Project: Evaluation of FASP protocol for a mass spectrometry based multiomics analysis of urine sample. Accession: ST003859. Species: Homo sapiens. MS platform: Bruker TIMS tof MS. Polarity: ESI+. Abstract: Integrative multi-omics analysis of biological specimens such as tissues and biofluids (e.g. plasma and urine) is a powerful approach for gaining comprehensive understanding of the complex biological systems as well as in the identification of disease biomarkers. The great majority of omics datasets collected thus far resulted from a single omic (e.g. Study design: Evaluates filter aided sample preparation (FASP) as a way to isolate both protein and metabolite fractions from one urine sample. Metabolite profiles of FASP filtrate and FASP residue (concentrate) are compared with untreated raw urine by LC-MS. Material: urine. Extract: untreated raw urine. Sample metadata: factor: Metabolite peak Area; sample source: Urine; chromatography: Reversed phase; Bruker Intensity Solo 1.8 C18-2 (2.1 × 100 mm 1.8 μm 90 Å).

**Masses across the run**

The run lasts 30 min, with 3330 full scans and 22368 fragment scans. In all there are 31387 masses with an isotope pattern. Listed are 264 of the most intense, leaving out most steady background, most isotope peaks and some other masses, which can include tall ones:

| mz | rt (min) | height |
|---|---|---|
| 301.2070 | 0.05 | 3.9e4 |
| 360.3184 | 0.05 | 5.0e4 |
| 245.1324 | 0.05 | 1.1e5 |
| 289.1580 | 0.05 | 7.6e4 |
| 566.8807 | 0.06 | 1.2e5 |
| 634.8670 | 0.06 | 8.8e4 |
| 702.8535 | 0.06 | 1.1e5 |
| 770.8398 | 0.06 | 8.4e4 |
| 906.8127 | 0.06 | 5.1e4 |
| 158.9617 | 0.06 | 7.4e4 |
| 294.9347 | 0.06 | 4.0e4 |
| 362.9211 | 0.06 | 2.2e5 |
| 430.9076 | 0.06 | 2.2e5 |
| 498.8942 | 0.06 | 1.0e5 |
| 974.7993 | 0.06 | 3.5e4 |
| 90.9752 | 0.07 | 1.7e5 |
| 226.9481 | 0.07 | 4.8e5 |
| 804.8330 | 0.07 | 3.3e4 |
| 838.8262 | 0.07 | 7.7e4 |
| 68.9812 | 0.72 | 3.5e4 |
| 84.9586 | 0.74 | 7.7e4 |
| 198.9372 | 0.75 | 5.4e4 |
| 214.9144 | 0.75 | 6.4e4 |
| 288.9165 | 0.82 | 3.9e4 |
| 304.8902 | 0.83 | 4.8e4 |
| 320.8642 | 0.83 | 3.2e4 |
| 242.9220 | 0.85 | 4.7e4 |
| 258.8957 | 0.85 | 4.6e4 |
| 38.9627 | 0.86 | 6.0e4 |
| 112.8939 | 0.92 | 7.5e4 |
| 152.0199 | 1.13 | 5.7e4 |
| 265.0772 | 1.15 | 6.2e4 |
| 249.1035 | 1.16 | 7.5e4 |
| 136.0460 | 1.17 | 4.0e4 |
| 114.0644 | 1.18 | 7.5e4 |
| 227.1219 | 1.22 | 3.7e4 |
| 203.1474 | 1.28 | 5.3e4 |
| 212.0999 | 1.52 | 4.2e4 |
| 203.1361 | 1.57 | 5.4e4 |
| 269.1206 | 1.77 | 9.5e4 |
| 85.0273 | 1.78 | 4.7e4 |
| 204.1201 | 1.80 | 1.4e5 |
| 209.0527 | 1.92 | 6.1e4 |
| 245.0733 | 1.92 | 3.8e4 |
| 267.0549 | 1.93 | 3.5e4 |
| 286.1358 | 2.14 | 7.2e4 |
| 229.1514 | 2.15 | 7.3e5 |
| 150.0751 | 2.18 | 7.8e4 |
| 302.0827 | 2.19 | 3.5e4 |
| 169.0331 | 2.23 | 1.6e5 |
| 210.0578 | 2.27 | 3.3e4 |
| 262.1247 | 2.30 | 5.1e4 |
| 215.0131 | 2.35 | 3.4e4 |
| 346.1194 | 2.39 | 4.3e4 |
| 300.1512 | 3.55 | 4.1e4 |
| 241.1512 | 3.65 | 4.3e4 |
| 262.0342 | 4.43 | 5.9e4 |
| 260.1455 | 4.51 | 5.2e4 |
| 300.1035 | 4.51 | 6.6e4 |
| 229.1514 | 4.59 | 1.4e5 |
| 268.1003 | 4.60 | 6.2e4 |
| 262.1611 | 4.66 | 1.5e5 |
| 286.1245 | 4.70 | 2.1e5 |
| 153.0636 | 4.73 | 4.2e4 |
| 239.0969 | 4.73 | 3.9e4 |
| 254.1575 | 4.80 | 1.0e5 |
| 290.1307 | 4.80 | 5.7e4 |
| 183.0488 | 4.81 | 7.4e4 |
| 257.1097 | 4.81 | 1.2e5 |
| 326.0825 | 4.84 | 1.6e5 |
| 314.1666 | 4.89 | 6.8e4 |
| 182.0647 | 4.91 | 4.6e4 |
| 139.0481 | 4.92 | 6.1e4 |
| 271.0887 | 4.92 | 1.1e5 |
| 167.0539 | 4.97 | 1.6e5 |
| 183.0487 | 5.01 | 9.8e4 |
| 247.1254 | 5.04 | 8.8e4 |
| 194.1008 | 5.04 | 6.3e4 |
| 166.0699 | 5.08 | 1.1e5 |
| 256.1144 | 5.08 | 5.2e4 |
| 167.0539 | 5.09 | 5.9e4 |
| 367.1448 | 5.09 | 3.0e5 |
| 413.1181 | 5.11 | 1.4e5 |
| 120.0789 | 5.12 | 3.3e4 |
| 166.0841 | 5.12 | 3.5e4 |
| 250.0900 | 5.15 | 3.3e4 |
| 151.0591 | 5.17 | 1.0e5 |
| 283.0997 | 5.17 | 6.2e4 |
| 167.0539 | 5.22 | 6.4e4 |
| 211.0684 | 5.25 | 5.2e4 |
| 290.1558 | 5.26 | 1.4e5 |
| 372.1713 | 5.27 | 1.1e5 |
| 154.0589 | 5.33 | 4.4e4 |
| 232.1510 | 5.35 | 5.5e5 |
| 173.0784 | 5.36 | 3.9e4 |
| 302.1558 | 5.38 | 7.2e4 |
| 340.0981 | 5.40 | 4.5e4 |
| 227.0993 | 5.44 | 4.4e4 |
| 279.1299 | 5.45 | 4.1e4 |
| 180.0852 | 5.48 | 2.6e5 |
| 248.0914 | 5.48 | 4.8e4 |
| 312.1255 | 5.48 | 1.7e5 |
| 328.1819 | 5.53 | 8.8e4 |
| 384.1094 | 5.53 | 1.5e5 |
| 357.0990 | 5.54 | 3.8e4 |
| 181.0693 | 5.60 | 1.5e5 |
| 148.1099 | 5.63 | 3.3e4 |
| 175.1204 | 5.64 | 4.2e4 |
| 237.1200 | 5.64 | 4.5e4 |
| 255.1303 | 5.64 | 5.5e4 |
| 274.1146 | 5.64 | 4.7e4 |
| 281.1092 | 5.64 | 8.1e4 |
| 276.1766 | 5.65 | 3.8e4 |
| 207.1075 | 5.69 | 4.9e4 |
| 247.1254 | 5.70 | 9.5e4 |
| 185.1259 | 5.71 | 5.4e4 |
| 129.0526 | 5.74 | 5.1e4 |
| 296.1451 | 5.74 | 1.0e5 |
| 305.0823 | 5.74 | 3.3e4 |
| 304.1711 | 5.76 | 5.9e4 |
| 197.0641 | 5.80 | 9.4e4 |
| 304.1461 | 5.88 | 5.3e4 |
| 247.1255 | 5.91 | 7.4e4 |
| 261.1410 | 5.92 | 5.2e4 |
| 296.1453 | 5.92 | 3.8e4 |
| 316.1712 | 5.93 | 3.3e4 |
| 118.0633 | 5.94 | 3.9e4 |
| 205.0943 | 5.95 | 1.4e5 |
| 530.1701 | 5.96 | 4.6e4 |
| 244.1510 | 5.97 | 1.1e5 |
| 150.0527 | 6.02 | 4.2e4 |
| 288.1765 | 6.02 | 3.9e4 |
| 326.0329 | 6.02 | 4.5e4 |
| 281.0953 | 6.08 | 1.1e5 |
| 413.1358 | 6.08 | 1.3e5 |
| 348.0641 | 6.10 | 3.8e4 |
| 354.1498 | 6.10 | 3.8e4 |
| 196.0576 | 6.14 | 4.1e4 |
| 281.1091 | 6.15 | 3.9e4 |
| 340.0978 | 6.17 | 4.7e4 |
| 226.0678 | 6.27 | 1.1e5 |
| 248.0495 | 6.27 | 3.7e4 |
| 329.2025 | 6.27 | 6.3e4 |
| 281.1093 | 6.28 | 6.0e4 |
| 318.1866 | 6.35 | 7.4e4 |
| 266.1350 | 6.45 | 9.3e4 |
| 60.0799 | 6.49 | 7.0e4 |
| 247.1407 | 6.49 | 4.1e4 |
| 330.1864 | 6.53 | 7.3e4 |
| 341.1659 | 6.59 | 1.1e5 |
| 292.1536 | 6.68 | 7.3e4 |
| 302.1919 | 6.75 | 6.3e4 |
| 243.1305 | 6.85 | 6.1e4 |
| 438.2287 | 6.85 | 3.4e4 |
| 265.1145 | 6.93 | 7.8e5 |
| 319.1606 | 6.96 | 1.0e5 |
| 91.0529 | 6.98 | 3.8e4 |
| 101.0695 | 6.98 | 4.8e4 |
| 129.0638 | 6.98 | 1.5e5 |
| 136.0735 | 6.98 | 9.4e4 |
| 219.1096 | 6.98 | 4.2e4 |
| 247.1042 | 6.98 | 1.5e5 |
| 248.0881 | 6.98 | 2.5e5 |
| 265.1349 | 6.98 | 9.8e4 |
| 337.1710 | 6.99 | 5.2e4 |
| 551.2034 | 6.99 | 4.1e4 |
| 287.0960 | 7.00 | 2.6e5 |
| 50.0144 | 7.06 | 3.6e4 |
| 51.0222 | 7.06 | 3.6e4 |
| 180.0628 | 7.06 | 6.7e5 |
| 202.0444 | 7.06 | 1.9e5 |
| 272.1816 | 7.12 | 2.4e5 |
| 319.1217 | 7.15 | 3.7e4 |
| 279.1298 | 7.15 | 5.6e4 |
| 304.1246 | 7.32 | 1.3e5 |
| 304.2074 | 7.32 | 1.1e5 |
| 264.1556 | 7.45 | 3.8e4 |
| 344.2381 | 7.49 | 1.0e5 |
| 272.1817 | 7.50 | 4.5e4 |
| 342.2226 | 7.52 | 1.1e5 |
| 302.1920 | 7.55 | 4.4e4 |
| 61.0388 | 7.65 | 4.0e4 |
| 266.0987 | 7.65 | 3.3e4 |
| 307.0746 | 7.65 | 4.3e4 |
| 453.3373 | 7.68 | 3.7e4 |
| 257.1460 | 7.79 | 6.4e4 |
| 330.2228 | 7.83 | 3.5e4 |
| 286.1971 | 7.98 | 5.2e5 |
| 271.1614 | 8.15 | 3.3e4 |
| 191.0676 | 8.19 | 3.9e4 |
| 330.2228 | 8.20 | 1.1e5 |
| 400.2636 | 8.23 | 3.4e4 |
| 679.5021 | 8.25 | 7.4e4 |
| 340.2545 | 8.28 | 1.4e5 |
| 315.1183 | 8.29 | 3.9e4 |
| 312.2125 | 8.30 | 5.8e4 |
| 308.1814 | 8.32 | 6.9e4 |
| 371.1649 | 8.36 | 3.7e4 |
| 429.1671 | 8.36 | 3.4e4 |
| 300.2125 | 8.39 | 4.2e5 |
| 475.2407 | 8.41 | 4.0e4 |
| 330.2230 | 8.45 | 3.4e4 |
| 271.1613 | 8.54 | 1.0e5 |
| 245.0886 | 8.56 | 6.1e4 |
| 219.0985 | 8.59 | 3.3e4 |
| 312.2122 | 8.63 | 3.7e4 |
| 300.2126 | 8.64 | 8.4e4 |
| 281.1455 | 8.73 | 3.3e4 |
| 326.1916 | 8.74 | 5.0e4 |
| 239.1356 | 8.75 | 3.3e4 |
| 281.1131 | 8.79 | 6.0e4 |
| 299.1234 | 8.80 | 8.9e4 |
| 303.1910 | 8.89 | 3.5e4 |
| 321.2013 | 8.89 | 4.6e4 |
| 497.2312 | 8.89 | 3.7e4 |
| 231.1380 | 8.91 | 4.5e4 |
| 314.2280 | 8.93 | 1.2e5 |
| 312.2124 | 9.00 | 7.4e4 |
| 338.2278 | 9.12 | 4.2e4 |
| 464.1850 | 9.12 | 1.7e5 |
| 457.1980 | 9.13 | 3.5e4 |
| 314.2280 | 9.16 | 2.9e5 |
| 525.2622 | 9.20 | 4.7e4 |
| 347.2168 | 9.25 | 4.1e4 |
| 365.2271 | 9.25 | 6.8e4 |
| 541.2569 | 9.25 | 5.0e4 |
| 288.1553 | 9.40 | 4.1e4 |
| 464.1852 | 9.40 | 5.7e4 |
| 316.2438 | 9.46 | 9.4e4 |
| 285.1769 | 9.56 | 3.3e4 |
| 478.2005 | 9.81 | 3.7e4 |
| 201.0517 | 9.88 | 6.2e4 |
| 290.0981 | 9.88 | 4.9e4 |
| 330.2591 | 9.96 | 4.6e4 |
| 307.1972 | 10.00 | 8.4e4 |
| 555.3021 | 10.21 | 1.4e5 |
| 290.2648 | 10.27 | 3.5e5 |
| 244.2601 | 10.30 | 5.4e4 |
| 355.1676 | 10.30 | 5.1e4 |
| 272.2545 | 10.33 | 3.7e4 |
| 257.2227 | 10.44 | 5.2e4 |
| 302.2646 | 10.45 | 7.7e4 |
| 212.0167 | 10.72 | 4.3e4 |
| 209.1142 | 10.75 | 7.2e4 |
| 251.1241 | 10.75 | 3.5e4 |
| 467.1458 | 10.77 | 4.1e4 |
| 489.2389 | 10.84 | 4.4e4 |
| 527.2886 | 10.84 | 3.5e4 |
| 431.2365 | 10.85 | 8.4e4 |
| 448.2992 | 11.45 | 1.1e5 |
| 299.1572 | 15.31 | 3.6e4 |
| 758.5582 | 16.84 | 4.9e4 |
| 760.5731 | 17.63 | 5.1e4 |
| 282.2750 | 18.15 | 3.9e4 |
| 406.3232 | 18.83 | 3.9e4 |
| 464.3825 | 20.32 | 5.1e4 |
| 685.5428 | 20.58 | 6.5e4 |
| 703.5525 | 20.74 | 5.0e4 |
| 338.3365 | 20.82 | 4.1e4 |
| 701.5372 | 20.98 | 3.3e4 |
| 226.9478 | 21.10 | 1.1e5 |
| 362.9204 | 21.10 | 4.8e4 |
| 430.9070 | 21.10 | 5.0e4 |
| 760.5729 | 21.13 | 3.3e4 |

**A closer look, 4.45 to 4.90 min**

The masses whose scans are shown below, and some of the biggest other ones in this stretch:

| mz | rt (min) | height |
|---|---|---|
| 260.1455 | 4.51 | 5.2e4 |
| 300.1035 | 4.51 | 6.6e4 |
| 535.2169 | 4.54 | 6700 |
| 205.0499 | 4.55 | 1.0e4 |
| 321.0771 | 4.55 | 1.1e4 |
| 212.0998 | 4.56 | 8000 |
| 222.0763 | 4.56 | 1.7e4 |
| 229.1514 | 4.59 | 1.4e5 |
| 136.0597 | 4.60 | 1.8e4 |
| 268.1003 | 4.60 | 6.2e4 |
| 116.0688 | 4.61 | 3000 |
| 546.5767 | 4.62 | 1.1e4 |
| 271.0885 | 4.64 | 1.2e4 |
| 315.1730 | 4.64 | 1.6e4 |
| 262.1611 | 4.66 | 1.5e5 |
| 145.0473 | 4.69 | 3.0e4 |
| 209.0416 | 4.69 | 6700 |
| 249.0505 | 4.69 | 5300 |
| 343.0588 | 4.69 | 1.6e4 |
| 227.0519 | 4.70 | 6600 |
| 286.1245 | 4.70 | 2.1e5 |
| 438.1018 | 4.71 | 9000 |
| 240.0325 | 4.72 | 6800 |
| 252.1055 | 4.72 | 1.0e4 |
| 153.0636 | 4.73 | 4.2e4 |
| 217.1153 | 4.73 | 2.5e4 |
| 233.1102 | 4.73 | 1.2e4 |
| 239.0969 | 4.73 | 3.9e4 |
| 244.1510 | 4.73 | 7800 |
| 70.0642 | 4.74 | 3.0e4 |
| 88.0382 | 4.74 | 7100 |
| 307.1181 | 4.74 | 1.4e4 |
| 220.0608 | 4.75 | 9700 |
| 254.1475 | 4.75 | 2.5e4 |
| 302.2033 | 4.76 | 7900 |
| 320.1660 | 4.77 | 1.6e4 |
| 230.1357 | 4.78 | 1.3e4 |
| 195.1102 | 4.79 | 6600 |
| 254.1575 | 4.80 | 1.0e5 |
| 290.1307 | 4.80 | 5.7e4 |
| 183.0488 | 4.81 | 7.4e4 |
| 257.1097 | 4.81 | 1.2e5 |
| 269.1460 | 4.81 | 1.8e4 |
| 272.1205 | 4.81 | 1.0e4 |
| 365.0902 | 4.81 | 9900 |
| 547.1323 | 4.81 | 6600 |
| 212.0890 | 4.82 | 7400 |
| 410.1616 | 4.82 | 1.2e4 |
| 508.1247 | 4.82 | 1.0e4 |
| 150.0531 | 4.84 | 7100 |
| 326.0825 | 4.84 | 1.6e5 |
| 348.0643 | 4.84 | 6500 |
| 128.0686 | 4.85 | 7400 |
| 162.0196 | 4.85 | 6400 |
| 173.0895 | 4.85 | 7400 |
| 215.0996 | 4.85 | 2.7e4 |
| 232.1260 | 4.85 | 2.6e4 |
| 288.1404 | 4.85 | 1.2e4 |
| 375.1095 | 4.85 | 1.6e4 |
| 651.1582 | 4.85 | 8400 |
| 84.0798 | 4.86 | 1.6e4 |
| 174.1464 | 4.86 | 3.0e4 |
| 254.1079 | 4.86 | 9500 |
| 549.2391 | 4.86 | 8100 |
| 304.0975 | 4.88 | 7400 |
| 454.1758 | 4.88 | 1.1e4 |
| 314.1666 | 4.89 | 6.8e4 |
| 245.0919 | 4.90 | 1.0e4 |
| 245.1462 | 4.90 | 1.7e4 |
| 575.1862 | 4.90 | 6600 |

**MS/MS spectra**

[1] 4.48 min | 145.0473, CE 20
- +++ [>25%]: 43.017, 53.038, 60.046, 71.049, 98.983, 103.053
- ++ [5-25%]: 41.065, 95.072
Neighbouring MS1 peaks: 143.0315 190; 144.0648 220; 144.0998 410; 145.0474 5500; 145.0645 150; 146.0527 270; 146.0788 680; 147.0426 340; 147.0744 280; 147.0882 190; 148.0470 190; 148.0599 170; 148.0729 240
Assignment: Composition C6H9O4+; not identified further. This scan alone may not settle the call. Estimated probability 0.96.
Peak formulas, by exact mass:
71.049: C4H7O+ (loss of C2H2O3)
53.038: C4H5+ (loss of C2H4O4)
43.017: C2H3O+

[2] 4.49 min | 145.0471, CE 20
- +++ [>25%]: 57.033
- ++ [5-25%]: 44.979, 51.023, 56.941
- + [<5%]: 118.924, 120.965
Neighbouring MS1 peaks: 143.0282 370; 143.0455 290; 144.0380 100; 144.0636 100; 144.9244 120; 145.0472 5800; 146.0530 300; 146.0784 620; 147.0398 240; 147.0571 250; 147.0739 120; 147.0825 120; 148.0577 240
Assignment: Composition C6H9O4+; not identified further. This scan alone may not settle the call. Estimated probability 0.97.
Peak formulas, by exact mass:
57.033: C3H5O+ (loss of C3H4O3)
51.023: C4H3+ (loss of C2H6O4)

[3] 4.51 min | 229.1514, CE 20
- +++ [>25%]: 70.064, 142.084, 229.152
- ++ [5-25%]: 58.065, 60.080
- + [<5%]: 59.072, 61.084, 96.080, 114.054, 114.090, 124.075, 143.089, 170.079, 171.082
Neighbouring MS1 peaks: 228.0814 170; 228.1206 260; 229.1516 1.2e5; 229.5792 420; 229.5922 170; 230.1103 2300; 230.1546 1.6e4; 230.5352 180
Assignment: [M]+ of C11H21N2O3; best candidate, uncertain: Tmap, CC(C(=O)N1CCCC1C(=O)[O-])[N+](C)(C)C. Estimated probability 0.69.
Possible structures for C11H20N2O3 [M]+ (probability):
69% Tmap, CC(C(=O)N1CCCC1C(=O)[O-])[N+](C)(C)C
31% not listed
Peak formulas, by exact mass:
229.152: C11H21N2O3+ precursor
170.079: C8H12NO3+ (loss of C3H9N)
142.084: C7H12NO2+ (loss of C4H9NO)
124.075: C7H10NO+
114.090: C6H12NO+
114.054: C5H8NO2+
96.080: C6H10N+
70.064: C4H8N+
60.080: C3H10N+
58.065: C3H8N+

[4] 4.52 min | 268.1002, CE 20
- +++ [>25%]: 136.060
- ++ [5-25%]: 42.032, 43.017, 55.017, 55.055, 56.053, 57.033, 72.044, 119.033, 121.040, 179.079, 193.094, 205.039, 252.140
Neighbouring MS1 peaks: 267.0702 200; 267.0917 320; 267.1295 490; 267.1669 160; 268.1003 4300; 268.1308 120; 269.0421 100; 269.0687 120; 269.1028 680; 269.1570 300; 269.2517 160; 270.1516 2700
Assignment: Ion formula probably C10H14N5O4+. Estimated probability 0.69.
Possible structures for C10H13N5O4 [M+H]+ (probability):
25% Adenosine, Nc1ncnc2c1ncn2C1OC(CO)C(O)C1O
75% not listed
Peak formulas, by exact mass:
121.040: C6H5N2O+
119.033: C4H7O4+
72.044: C3H6NO+
57.033: C3H5O+
55.055: C4H7+
55.017: C3H3O+
43.017: C2H3O+
42.032: C2H4N+

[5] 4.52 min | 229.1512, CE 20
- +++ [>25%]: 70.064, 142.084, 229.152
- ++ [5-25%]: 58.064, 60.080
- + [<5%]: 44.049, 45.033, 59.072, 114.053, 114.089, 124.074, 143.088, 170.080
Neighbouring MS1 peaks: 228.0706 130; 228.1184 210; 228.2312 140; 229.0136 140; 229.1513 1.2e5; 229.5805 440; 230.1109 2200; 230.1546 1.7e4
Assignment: [M]+ of C11H21N2O3; best candidate, uncertain: Tmap, CC(C(=O)N1CCCC1C(=O)[O-])[N+](C)(C)C. Estimated probability 0.70.
Possible structures for C11H20N2O3 [M]+ (probability):
70% Tmap, CC(C(=O)N1CCCC1C(=O)[O-])[N+](C)(C)C
30% not listed
Peak formulas, by exact mass:
229.152: C11H21N2O3+ precursor
170.080: C8H12NO3+ (loss of C3H9N)
142.084: C7H12NO2+ (loss of C4H9NO)
124.074: C7H10NO+
114.089: C6H12NO+
114.053: C5H8NO2+
70.064: C4H8N+
60.080: C3H10N+
58.064: C3H8N+
44.049: C2H6N+

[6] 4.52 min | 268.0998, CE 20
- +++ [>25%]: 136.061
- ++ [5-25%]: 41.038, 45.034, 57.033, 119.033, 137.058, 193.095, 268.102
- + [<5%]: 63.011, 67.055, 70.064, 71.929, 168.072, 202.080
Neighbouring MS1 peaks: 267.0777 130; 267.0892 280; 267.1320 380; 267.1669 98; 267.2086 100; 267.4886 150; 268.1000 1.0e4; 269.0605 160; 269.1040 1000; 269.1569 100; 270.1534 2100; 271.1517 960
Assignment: [M+H]+ of C10H13N5O4; a weak lead is Adenosine, Nc1ncnc2c1ncn2C1OC(CO)C(O)C1O or something close to it. Estimated probability 0.55.
Possible structures for C10H13N5O4 [M+H]+ (probability):
21% Adenosine, Nc1ncnc2c1ncn2C1OC(CO)C(O)C1O
79% not listed
Peak formulas, by exact mass:
268.102: C10H14N5O4+ precursor
202.080: C7H12N3O4+ (loss of C3H2N2)
136.061: C5H6N5+
70.064: C4H8N+
67.055: C5H7+
57.033: C3H5O+
45.034: C2H5O+
41.038: C3H5+

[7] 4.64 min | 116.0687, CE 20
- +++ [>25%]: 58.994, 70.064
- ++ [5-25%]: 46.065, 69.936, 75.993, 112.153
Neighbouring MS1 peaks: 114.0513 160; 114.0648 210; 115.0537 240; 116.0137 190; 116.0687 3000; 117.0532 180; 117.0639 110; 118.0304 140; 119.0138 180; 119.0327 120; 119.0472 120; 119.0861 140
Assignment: Losses from the precursor: CH2O2 to 70.064. Small ions: 70.064 C4H8N+, 46.065 C2H8N+. Possible markers: 70.064 (proline immonium).

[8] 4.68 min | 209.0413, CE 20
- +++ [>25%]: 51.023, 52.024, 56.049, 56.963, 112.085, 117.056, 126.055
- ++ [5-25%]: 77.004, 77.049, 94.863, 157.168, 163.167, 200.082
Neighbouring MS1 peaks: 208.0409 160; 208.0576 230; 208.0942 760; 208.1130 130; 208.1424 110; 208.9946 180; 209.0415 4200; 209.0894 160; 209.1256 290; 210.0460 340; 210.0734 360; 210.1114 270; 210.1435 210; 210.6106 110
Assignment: Ion formula probably C8H10NaO5+. Another ion of the same compound would help confirm this. Much of the strong signal is not assigned to this ion.

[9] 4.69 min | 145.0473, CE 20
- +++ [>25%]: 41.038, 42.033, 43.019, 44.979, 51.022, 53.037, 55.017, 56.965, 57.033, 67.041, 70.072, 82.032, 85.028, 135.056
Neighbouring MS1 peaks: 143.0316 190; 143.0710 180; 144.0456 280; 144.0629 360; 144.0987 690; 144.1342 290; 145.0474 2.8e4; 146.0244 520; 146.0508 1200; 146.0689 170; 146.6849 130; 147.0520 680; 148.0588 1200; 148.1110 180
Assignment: Ion formula probably C6H9O4+. This scan alone may not settle the call. Estimated probability 0.89.
Peak formulas, by exact mass:
85.028: C4H5O2+ (loss of C2H4O2)
57.033: C3H5O+ (loss of C3H4O3)
55.017: C3H3O+ (loss of C3H6O3)
53.037: C4H5+ (loss of C2H4O4)
51.022: C4H3+ (loss of C2H6O4)
43.019: C2H3O+
41.038: C3H5+

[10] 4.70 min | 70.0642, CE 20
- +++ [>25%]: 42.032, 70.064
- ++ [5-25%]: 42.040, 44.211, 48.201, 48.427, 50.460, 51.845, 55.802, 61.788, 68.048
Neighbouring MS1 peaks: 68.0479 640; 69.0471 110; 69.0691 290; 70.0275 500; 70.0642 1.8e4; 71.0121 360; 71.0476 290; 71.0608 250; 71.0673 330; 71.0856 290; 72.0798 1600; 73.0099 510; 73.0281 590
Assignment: Ion formula probably C4H8N+. This scan alone may not settle the call.

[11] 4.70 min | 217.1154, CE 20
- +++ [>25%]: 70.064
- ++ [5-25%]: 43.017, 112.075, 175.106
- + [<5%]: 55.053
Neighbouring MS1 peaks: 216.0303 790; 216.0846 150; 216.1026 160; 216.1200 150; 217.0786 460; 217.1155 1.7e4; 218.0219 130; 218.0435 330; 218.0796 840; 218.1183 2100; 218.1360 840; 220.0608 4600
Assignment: [M+H]+ of C9H16N2O4, probably 2,5-Bis(acetylamino)pentanoic acid, CC(=O)NCCCC(NC(C)=O)C(=O)O. Estimated probability 0.82.
Possible structures for C9H16N2O4 [M+H]+ (probability):
82% 2,5-Bis(acetylamino)pentanoic acid, CC(=O)NCCCC(NC(C)=O)C(=O)O
18% not listed
Peak formulas, by exact mass:
175.106: C7H15N2O3+ (loss of C2H2O)
112.075: C6H10NO+
70.064: C4H8N+
55.053: C4H7+
43.017: C2H3O+

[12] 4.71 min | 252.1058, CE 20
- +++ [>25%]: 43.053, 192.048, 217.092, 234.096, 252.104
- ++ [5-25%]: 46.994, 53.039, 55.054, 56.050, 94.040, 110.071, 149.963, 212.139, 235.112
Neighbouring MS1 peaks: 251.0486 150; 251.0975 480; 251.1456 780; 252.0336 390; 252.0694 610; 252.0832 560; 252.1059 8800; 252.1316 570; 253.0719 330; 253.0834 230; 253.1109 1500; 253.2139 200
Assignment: Losses from the precursor: H2O to 234.096. Small ions: 56.050 C3H6N+, 55.054 C4H7+, 43.053 C3H7+.

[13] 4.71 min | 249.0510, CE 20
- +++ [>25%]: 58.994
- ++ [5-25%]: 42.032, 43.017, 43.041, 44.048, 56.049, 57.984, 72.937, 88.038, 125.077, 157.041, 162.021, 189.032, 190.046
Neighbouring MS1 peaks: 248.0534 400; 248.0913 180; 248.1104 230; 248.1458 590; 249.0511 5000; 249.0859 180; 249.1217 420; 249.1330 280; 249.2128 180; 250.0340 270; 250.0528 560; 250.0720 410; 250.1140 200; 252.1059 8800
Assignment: Losses from the precursor: C2H4O2 to 189.032. Small ions: 88.038 C3H6NO2+, 56.049 C3H6N+, 44.048 C2H6N+, 43.017 C2H3O+, 42.032 C2H4N+. Formula candidates: C8H13N2O5S+, score 0.09.

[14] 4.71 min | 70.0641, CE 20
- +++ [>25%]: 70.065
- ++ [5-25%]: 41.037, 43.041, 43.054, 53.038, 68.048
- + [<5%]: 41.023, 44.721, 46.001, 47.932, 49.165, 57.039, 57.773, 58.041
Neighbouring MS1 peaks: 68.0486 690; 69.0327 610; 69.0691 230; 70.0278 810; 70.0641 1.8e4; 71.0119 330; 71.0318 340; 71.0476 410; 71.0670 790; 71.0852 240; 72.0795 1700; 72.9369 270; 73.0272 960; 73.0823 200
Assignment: Composition C4H8N+; not identified further. Possibly formed in the source. Estimated probability 0.99.
Peak formulas, by exact mass:
70.065: C4H8N+ precursor
53.038: C4H5+ (loss of NH3)
43.054: C3H7+ (loss of HCN)
41.037: C3H5+ (loss of CH3N)

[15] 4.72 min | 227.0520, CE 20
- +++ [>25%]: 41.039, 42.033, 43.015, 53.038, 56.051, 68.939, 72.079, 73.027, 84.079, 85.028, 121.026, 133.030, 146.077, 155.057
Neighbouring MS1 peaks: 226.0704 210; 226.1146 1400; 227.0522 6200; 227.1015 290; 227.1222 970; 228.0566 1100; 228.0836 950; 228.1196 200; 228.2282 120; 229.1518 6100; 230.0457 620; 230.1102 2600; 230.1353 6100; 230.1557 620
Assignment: Small ions: 73.027 C3H5O2+, 56.051 C3H6N+, 42.033 C2H4N+, 41.039 C3H5+.

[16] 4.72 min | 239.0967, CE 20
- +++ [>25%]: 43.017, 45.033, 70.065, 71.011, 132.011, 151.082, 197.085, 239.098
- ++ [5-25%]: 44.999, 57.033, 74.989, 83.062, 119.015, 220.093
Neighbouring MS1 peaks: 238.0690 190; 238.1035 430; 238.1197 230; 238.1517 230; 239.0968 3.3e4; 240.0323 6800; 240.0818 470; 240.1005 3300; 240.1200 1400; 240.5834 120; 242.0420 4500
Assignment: Appears at about the same time as scan 11, and together they fit one molecule, C9H16N2O4, as [M+H]+ there and [M+Na]+ here. [M+Na]+ of C9H16N2O4, probably 2,5-Bis(acetylamino)pentanoic acid, CC(=O)NCCCC(NC(C)=O)C(=O)O. Estimated probability 0.78. Class: Carboxylic acids and derivatives. Another ion of the same compound would help confirm this.
Peak formulas, by exact mass:
239.098: C9H16N2NaO4+ precursor
151.082: C6H12N2NaO+ (loss of C3H4O3)
70.065: C4H8N+
57.033: C3H5O+
45.033: C2H5O+
43.017: C2H3O+

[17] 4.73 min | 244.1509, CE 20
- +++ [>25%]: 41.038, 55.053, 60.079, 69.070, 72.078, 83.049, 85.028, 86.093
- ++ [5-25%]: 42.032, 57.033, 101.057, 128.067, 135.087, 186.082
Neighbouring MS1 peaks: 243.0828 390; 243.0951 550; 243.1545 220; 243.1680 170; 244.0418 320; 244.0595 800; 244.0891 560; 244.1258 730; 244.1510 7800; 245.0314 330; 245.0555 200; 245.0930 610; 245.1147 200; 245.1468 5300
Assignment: Ion formula probably C12H22NO4+. Estimated probability 0.60.
Peak formulas, by exact mass:
101.057: C5H9O2+
85.028: C4H5O2+
83.049: C5H7O+
69.070: C5H9+
60.079: C3H10N+
57.033: C3H5O+
55.053: C4H7+
42.032: C2H4N+
41.038: C3H5+

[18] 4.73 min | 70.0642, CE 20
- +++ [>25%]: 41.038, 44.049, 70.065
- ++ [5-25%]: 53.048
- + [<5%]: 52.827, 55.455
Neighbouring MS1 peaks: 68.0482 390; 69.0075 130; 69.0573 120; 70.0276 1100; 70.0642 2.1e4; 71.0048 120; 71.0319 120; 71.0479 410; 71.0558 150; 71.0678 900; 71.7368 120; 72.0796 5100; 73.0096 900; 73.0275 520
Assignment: Ion formula probably C4H8N+. This scan alone may not settle the call. Estimated probability 0.88.
Peak formulas, by exact mass:
70.065: C4H8N+ precursor
44.049: C2H6N+ (loss of C2H2)
41.038: C3H5+ (loss of CH3N)

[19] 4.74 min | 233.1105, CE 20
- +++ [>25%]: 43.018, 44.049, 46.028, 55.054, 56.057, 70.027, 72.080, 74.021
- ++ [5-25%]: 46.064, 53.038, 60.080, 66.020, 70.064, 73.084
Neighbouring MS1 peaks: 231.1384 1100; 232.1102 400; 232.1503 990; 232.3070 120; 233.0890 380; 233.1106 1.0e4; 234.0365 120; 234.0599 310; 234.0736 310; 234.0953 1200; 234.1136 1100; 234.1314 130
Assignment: Ion C9H17N2O5+, likely [M+H]+ of C9H16N2O5; structure open. This scan alone may not settle the call. Estimated probability 0.93.
Peak formulas, by exact mass:
72.080: C4H10N+
70.064: C4H8N+
70.027: C3H4NO+
60.080: C3H10N+
55.054: C4H7+
53.038: C4H5+
46.064: C2H8N+
46.028: CH4NO+
44.049: C2H6N+
43.018: C2H3O+

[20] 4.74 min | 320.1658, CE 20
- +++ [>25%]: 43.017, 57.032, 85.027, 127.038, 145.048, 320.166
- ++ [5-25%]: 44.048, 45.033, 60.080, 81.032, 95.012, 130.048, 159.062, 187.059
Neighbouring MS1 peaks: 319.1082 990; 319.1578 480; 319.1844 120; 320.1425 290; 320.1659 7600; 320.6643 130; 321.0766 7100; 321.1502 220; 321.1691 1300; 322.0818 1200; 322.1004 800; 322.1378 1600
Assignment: Small ions: 60.080 C3H10N+, 57.032 C3H5O+, 45.033 C2H5O+, 44.048 C2H6N+, 43.017 C2H3O+.

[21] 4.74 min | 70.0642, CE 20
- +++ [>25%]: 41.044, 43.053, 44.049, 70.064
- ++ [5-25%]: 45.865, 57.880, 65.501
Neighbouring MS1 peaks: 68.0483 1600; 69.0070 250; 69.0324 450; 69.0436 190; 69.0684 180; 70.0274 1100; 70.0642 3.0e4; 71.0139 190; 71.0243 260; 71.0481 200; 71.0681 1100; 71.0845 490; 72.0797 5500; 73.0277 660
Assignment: Ion formula probably C4H8N+. This scan alone may not settle the call. Estimated probability 0.88.
Peak formulas, by exact mass:
70.064: C4H8N+ precursor
44.049: C2H6N+ (loss of C2H2)
43.053: C3H7+ (loss of HCN)

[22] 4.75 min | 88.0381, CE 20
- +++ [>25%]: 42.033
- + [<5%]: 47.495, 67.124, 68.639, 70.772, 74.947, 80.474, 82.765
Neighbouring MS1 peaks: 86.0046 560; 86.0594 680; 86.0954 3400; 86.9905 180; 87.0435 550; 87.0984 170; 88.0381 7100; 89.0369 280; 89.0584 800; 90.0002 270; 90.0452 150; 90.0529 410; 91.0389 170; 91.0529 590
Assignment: Composition C3H6NO2+; not identified further. This scan alone may not settle the call. Estimated probability 0.93.
Possible structures for C3H5NO2 [M+H]+ (probability):
26% 2-Oxazolidinone, O=C1NCCO1
4% Dehydroalanine, C=C(N)C(=O)O
70% not listed
Peak formulas, by exact mass:
42.033: C2H4N+ (loss of CH2O2)

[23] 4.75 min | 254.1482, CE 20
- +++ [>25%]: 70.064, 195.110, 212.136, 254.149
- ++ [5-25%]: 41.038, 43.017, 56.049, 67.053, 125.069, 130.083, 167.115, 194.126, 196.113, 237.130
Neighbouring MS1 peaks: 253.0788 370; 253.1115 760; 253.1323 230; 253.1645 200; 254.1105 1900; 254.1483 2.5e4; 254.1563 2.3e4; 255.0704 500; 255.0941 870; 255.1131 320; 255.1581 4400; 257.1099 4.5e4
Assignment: Losses from the precursor: C2H2O to 212.136. Formula candidates: C12H20N3O3+, score 0.84. If right, neutral C12H19N3O3, [M+H]+. If C12H20N3O3+: fragment formulas: 212.136 C10H18N3O2+, 195.110 C10H15N2O2+, 194.126 C10H16N3O+, 125.069 C6H9N2O+, 70.064 C4H8N+, 67.053 C5H7+, 56.049 C3H6N+, 43.017 C2H3O+, 41.038 C3H5+. The spectrum may be mixed.

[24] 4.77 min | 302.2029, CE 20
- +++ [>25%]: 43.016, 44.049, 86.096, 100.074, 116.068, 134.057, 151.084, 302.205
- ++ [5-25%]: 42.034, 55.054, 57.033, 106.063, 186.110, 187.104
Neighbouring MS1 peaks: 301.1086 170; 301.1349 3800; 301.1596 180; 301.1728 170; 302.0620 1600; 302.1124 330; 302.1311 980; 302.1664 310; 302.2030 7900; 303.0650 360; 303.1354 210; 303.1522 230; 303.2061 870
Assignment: Formula candidates: C14H28N3O4+, score 0.53. If right, neutral C14H27N3O4, [M+H]+. If C14H28N3O4+: assigned ions: 186.110 C9H16NO3+, 151.084 C8H11N2O+, 116.068 C5H10NO2+, 106.063 C7H8N+, 100.074 C5H10NO+, 86.096 C5H12N+, 57.033 C3H5O+, 55.054 C4H7+, 44.049 C2H6N+, 42.034 C2H4N+.

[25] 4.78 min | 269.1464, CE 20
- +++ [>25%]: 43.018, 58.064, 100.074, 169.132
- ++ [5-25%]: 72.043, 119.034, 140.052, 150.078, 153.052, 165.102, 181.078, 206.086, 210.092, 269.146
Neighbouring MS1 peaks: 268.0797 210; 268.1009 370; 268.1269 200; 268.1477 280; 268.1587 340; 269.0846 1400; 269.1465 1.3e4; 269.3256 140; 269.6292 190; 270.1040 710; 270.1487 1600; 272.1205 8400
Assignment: Small ions: 72.043 C3H6NO+, 58.064 C3H8N+, 43.018 C2H3O+. Formula candidates: C13H21N2O4+, score 0.15.

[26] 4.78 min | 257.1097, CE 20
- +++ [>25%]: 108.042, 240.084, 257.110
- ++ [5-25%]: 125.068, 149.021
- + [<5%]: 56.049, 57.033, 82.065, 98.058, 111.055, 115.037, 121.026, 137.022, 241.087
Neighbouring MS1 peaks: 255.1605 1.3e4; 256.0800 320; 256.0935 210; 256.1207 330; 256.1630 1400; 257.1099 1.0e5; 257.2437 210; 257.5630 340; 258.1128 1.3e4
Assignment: Ion formula probably C11H17N2O5+. Estimated probability 0.65.
Possible structures for C11H16N2O5 [M+H]+ (probability):
47% 1-(beta-Ribofuranosyl)-1,4-dihydronicotinamide, NC(=O)C1=CN(C2OC(CO)C(O)C2O)C=CC1
53% not listed
Peak formulas, by exact mass:
257.110: C11H17N2O5+ precursor
240.084: C11H14NO5+ (loss of NH3)
149.021: C8H5O3+
125.068: C6H9N2O+
111.055: C5H7N2O+
108.042: C6H6NO+
82.065: C5H8N+
57.033: C3H5O+
56.049: C3H6N+

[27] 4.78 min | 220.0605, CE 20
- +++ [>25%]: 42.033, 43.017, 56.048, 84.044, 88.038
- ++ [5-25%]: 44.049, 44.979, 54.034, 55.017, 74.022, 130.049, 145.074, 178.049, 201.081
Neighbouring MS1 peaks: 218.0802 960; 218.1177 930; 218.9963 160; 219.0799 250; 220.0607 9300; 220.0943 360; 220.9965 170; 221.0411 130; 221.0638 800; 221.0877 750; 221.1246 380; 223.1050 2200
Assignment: Losses from the precursor: C2H2O to 178.049. Formula candidates: C11H10NO4+, score 0.76; C8H14NO4S+, score 0.15. If right, neutral C11H9NO4, [M+H]+. If C11H10NO4+: assigned ions: 178.049 C9H8NO3+, 88.038 C3H6NO2+, 84.044 C4H6NO+, 74.022 C2H4NO2+, 56.048 C3H6N+, 55.017 C3H3O+, 54.034 C3H4N+, 43.017 C2H3O+, 42.033 C2H4N+.

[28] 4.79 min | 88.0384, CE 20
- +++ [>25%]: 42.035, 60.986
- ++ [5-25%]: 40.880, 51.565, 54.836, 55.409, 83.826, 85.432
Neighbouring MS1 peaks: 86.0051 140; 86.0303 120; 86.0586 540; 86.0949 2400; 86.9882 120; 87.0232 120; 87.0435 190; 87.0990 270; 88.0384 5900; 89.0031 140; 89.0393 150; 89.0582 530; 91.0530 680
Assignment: Composition C3H6NO2+; not identified further. This scan alone may not settle the call. Estimated probability 0.93.
Possible structures for C3H5NO2 [M+H]+ (probability):
26% 2-Oxazolidinone, O=C1NCCO1
4% Dehydroalanine, C=C(N)C(=O)O
70% not listed
Peak formulas, by exact mass:
42.035: C2H4N+ (loss of CH2O2)

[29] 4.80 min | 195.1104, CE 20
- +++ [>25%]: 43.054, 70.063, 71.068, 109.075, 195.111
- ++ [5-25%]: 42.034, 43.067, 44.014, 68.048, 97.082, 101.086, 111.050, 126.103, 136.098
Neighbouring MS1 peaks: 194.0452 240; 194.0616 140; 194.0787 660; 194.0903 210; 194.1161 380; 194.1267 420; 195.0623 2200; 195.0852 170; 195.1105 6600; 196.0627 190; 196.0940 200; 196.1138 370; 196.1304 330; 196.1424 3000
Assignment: Small ions: 70.063 C4H8N+, 43.054 C3H7+, 42.034 C2H4N+. Possible markers: 70.063 (proline immonium). Formula candidates: C10H15N2O2+, score 0.22.

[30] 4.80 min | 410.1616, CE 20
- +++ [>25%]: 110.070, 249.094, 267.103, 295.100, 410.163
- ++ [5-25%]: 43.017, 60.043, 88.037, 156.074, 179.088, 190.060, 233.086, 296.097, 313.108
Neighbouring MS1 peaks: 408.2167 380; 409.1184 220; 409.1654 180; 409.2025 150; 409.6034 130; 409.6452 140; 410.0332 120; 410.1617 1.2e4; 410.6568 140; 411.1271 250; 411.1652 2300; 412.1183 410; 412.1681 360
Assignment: Ion C17H24N5O7+, likely [M+H]+ of C17H23N5O7; structure open. This scan alone may not settle the call. Estimated probability 0.84.
Possible structures for C17H23N5O7 [M+H]+ (probability):
15% CC(=O)NC(CC(=O)O)C(=O)NC(Cc1cnc[nH]1)C(=O)N1CCCC1C(=O)O (in silico)
85% not listed
Peak formulas, by exact mass:
410.163: C17H24N5O7+ precursor
296.097: C11H14N5O5+
295.100: C12H15N4O5+
233.086: C7H13N4O5+
190.060: C9H8N3O2+
156.074: C6H10N3O2+
110.070: C5H8N3+
60.043: C2H6NO+
43.017: C2H3O+

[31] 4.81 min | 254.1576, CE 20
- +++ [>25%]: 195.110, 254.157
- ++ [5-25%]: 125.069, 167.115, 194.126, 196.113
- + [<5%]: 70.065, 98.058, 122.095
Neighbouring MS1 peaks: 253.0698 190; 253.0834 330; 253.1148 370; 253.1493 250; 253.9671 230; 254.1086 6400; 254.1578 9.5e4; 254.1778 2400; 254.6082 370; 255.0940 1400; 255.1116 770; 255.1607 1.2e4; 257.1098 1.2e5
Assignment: [M+H]+ of C11H19N5O2; a weak lead is Verpacamide A, NC(N)=NCCCC1NC(=O)C2CCCN2C1=O or something close to it. This scan alone may not settle the call. Estimated probability 0.51.
Peak formulas, by exact mass:
254.157: C11H20N5O2+ precursor
194.126: C10H16N3O+ (loss of CH4N2O)

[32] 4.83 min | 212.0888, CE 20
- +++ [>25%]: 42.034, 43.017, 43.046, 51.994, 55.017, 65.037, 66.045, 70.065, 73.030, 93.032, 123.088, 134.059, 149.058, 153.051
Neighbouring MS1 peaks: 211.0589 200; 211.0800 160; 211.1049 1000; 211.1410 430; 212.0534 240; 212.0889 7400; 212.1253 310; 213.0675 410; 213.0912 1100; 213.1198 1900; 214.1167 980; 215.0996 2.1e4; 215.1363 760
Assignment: Ion formula probably C10H14NO4+. Estimated probability 0.69.
Peak formulas, by exact mass:
149.058: C9H9O2+ (loss of CH5NO2)
134.059: C8H8NO+ (loss of C2H6O3)
93.032: C6H5O+
73.030: C3H5O2+
70.065: C4H8N+
65.037: C5H5+
55.017: C3H3O+
43.017: C2H3O+
42.034: C2H4N+

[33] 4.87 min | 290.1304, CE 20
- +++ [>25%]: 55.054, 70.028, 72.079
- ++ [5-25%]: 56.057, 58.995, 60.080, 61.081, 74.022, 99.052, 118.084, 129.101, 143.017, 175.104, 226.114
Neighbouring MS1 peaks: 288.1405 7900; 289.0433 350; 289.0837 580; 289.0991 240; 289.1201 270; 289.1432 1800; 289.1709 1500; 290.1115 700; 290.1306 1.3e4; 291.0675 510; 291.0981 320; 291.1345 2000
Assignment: Ion C11H20N3O6+, likely [M+H]+ of C11H19N3O6; structure open. This scan alone may not settle the call. Estimated probability 0.90.
Possible structures for C11H19N3O6 [M+H]+ (probability):
7% Asp-Gly-Val, CC(C)C(NC(=O)CNC(=O)C(N)CC(=O)O)C(=O)O
4% CC(C)C(NC(=O)CNC(=O)CC(N)C(=O)O)C(=O)O (in silico)
89% not listed
Peak formulas, by exact mass:
129.101: C6H13N2O+
118.084: C5H12NO2+
74.022: C2H4NO2+
72.079: C4H10N+
70.028: C3H4NO+
60.080: C3H10N+
55.054: C4H7+

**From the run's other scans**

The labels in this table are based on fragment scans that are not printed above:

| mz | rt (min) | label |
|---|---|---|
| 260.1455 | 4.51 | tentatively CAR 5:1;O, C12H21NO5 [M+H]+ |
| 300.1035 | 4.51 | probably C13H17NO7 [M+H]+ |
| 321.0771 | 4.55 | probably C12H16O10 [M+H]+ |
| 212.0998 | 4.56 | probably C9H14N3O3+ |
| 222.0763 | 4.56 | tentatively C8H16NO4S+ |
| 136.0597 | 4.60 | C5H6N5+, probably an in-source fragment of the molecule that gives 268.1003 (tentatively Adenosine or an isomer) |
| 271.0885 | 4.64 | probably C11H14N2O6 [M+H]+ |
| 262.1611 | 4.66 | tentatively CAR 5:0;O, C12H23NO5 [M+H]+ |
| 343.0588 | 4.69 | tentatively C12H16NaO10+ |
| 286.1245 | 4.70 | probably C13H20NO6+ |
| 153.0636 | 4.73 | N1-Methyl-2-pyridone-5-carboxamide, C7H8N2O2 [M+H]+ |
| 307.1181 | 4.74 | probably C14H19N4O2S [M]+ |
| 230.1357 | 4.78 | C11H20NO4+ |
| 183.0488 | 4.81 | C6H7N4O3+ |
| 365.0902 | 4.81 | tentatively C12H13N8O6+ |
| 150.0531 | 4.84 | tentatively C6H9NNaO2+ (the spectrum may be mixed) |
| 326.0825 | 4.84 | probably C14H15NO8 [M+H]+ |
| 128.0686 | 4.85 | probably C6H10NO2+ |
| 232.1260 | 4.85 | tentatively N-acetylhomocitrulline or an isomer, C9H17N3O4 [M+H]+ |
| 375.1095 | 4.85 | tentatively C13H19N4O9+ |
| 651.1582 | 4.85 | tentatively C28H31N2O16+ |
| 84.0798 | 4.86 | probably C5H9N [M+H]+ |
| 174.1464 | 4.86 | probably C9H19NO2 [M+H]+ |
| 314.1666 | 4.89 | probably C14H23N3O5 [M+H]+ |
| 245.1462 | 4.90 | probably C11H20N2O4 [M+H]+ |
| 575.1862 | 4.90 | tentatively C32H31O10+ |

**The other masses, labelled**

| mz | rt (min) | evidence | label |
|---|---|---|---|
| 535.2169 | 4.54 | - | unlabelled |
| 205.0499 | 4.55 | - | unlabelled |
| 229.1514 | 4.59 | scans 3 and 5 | tentatively Tmap, C11H21N2O3 [M]+ |
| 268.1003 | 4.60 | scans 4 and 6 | tentatively Adenosine or an isomer, C10H13N5O4 [M+H]+ |
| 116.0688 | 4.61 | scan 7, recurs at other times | unlabelled (perhaps background, or a peak's tail) |
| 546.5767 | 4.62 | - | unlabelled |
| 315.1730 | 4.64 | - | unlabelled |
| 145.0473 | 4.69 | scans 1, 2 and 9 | probably C6H9O4+ |
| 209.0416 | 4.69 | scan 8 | tentatively C8H10NaO5+ (the spectrum may be mixed) |
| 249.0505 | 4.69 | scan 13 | unlabelled |
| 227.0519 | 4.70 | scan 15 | unlabelled |
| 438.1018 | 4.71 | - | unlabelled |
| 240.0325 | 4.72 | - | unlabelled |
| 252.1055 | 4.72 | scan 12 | unlabelled |
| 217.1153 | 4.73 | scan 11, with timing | probably [M+H]+ of the molecule that gives 239.0969 (likely 2,5-Bis(acetylamino)pentanoic acid) |
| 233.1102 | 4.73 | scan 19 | probably C9H16N2O5 [M+H]+ |
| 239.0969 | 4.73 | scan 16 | likely 2,5-Bis(acetylamino)pentanoic acid, C9H16N2O4 [M+Na]+ |
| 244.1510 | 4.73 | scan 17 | tentatively C12H22NO4+ |
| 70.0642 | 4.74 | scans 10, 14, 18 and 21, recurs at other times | tentatively C4H8N+ (perhaps background, or a peak's tail) |
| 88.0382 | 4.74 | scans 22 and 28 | probably C3H6NO2+ |
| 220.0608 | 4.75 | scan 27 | unlabelled |
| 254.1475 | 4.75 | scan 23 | unlabelled |
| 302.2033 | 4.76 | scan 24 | unlabelled |
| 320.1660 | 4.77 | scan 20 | unlabelled |
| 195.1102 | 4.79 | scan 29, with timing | probably an in-source fragment of the molecule that gives 254.1575 (tentatively Verpacamide A or an isomer) |
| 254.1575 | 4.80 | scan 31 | tentatively Verpacamide A or an isomer, C11H19N5O2 [M+H]+ |
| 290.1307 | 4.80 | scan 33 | probably C11H19N3O6 [M+H]+ |
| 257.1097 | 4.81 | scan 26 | tentatively C11H17N2O5+ |
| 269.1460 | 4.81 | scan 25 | unlabelled |
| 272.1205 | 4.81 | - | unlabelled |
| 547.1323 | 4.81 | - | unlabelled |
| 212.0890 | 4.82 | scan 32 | tentatively C10H14NO4+ |
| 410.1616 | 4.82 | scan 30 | probably C17H23N5O7 [M+H]+ |
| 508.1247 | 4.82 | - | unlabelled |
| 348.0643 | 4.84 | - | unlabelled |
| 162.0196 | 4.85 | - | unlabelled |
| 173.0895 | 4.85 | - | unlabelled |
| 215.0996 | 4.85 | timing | probably [M+H-NH3]+ of the molecule that gives 232.1260 (tentatively N-acetylhomocitrulline or an isomer) |
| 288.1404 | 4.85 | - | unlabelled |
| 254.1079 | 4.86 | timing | probably [M+Na]+ of the molecule that gives 232.1260 (tentatively N-acetylhomocitrulline or an isomer) |
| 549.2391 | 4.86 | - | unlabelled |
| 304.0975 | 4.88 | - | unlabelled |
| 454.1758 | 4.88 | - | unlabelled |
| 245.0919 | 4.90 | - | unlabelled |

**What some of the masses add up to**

- At 4.60 min, 2 masses probably come from one molecule, tentatively Adenosine or an isomer (C10H13N5O4): 268.1003 [M+H]+ and 136.0597 fragment.
- At 4.73 min, 2 masses probably come from one molecule, likely 2,5-Bis(acetylamino)pentanoic acid (C9H16N2O4): 239.0969 [M+Na]+ and 217.1153 [M+H]+.
- At 4.80 min, 2 masses probably come from one molecule, tentatively Verpacamide A or an isomer (C11H19N5O2): 254.1575 [M+H]+ and 195.1102 fragment.
- At 4.85 min, 3 masses probably come from one molecule, tentatively N-acetylhomocitrulline or an isomer (C9H17N3O4): 232.1260 [M+H]+, 254.1079 [M+Na]+ and 215.0996 [M+H-NH3]+.